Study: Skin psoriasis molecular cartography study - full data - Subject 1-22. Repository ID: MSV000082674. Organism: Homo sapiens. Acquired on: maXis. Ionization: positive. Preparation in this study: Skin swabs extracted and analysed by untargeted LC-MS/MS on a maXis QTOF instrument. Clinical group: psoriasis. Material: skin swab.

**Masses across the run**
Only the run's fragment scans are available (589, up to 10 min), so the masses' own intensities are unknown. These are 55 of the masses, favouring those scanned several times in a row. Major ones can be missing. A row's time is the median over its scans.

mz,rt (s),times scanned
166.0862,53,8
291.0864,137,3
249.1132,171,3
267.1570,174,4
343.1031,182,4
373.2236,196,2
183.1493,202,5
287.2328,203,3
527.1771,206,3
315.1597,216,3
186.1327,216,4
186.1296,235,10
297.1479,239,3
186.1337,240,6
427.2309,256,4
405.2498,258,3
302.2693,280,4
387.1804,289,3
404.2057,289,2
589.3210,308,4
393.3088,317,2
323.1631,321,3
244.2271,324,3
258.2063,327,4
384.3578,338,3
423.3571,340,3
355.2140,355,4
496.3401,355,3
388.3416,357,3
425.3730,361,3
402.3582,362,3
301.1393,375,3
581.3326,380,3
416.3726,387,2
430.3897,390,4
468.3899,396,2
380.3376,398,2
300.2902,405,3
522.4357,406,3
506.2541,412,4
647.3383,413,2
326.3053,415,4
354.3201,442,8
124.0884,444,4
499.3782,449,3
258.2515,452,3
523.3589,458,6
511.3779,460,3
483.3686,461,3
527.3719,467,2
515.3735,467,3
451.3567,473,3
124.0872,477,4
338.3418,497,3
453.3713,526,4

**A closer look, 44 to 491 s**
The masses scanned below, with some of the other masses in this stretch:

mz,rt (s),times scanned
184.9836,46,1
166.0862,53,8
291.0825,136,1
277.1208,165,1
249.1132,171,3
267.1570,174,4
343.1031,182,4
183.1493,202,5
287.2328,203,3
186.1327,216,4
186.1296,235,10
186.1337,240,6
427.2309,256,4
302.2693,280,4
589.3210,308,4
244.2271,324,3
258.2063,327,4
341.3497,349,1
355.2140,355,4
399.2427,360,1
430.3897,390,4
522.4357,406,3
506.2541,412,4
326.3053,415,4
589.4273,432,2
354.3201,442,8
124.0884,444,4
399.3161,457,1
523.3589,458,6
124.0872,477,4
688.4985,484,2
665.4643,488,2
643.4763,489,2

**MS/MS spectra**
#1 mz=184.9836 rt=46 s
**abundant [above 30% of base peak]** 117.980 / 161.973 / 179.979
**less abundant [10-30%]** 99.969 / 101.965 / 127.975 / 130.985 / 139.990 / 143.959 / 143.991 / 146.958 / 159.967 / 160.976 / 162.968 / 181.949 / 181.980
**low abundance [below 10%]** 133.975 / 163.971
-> Reads as inorganic or metal-containing ion. This scan alone may not settle the call. (p = 0.64)

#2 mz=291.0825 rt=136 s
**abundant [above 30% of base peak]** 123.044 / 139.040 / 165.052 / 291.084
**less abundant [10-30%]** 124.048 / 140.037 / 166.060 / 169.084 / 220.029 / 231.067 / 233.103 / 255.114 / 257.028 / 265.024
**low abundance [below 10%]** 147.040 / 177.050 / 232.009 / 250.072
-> Candidate ion formulas, none certain: C10H15N2O8+, score 0.22. Neutral losses: C3H9N to 232.009.

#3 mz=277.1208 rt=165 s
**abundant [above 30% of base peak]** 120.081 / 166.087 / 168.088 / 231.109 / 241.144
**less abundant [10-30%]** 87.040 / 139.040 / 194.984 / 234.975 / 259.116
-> Neutral losses: HCl to 241.144. By mass alone: 120.081 C8H10N+.

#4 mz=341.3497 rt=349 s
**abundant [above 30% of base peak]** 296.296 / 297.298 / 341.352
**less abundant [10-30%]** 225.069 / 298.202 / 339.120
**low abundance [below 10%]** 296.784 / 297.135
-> Ion C21H45N2O+, likely [M+H]+ of C21H44N2O; structure open. (p = 0.88). Likely class: Fatty Acyls. This scan alone may not settle the call.
Peaks:
296.296 = C19H38NO+ loss of C2H7N
341.352 = C21H45N2O+ precursor
Ranked candidates for C21H44N2O [M+H]+:
N-[3-(dimethylamino)propyl]hexadecanamide, CCCCCCCCCCCCCCCC(=O)NCCCN(C)C: 0.37
N-[2-(dimethylamino)ethyl]heptadecanamide, CCCCCCCCCCCCCCCCC(=O)NCCN(C)C: 0.04
not listed: 0.59

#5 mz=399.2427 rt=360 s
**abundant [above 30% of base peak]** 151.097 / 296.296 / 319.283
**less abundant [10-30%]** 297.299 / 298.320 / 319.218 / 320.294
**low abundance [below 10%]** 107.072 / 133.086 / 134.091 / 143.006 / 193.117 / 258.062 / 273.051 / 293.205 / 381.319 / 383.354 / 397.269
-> [M+H]+ of C18H38O7S; a weak lead is 2-[2-(2-dodecoxyethoxy)ethoxy]ethyl hydrogen sulfate, CCCCCCCCCCCCOCCOCCOCCOS(=O)(=O)O or something close to it. (p = 0.61). Likely class: Organic sulfuric acids and derivatives. This scan alone may not settle the call.
Peaks:
133.086 = C6H13O3+
151.097 = C6H15O4+
319.283 = C18H39O4+ loss of SO3

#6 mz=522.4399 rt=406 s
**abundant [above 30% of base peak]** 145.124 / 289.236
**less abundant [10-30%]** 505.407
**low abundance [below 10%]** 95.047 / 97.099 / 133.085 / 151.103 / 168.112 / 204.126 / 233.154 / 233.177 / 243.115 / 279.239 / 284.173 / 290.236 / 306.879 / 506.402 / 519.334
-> Ion formula probably C28H60NO7+. This scan alone may not settle the call. Some main peaks are unassigned, so the spectrum may be mixed.

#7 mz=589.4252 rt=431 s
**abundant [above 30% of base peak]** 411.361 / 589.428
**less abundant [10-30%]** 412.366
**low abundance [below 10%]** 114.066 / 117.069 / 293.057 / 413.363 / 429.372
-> Ion formula probably C39H57O4+. (p = 0.58).
Peaks:
117.069 = C9H9+
411.361 = C29H47O+ loss of C10H10O3
429.372 = C29H49O2+ loss of C10H8O2
589.428 = C39H57O4+ precursor

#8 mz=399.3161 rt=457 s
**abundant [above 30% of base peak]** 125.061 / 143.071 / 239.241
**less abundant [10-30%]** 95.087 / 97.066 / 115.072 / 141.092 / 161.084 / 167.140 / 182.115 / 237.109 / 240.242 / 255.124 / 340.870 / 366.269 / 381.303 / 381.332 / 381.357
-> By mass alone: 141.092 C8H13O2+, 125.061 C7H9O2+.

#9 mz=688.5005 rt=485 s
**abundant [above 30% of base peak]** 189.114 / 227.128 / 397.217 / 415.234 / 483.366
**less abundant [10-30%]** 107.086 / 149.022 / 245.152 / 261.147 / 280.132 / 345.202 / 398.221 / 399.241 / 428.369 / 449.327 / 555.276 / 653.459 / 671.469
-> Ion formula C37H70NO10+; adduct and structure open. (p = 0.92). Likely class: Glycerolipids. This scan alone may not settle the call.
Peaks:
107.086 = C8H11+
149.022 = C8H5O3+
189.114 = C12H15NO+•
227.128 = C12H19O4+
245.152 = C16H21O2+
261.147 = C16H21O3+
280.132 = C18H18NO2+
415.234 = C21H35O8+
483.366 = C28H51O6+
653.459 = C37H65O9+ loss of H2O + NH3
671.469 = C37H67O10+ loss of NH3

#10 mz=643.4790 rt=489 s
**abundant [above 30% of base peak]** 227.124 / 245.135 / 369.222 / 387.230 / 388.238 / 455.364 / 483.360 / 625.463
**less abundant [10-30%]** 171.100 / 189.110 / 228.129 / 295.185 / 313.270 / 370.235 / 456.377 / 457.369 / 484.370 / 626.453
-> Ion formula probably C36H67O9+. This scan alone may not settle the call. Some main peaks are unassigned, so the spectrum may be mixed.

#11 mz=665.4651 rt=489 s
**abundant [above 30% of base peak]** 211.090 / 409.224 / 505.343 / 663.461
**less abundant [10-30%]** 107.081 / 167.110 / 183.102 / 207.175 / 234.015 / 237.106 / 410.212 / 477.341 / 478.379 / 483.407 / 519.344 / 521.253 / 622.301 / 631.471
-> Ion formula probably C36H66NaO9+. Another ion of the same compound would help confirm this.

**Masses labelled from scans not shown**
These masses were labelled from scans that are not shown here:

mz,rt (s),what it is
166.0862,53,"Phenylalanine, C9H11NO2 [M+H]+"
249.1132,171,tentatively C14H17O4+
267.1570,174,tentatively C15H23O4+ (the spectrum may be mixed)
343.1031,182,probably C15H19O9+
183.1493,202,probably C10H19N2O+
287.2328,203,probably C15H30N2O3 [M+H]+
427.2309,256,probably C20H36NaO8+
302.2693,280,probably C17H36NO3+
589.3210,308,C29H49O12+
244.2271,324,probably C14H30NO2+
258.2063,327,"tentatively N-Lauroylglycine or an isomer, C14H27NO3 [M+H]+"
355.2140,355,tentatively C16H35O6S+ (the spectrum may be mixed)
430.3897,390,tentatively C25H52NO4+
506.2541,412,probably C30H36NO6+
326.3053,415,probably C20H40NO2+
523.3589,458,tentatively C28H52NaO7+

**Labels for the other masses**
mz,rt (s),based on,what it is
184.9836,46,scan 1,probably an inorganic or metal-containing ion
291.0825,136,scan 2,unknown
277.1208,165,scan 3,unknown
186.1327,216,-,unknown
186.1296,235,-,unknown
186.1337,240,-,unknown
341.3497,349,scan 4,probably C21H44N2O [M+H]+
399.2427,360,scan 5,"tentatively 2-[2-(2-dodecoxyethoxy)ethoxy]ethyl hydrogen sulfate or an isomer, C18H38O7S [M+H]+, usually a lab contaminant"
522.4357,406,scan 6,tentatively C28H60NO7+ (the spectrum may be mixed)
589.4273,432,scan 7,tentatively C39H57O4+
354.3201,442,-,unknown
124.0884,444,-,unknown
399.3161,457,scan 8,unknown
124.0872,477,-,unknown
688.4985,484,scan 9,probably C37H70NO10+
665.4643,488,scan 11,tentatively C36H66NaO9+
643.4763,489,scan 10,tentatively C36H67O9+ (the spectrum may be mixed)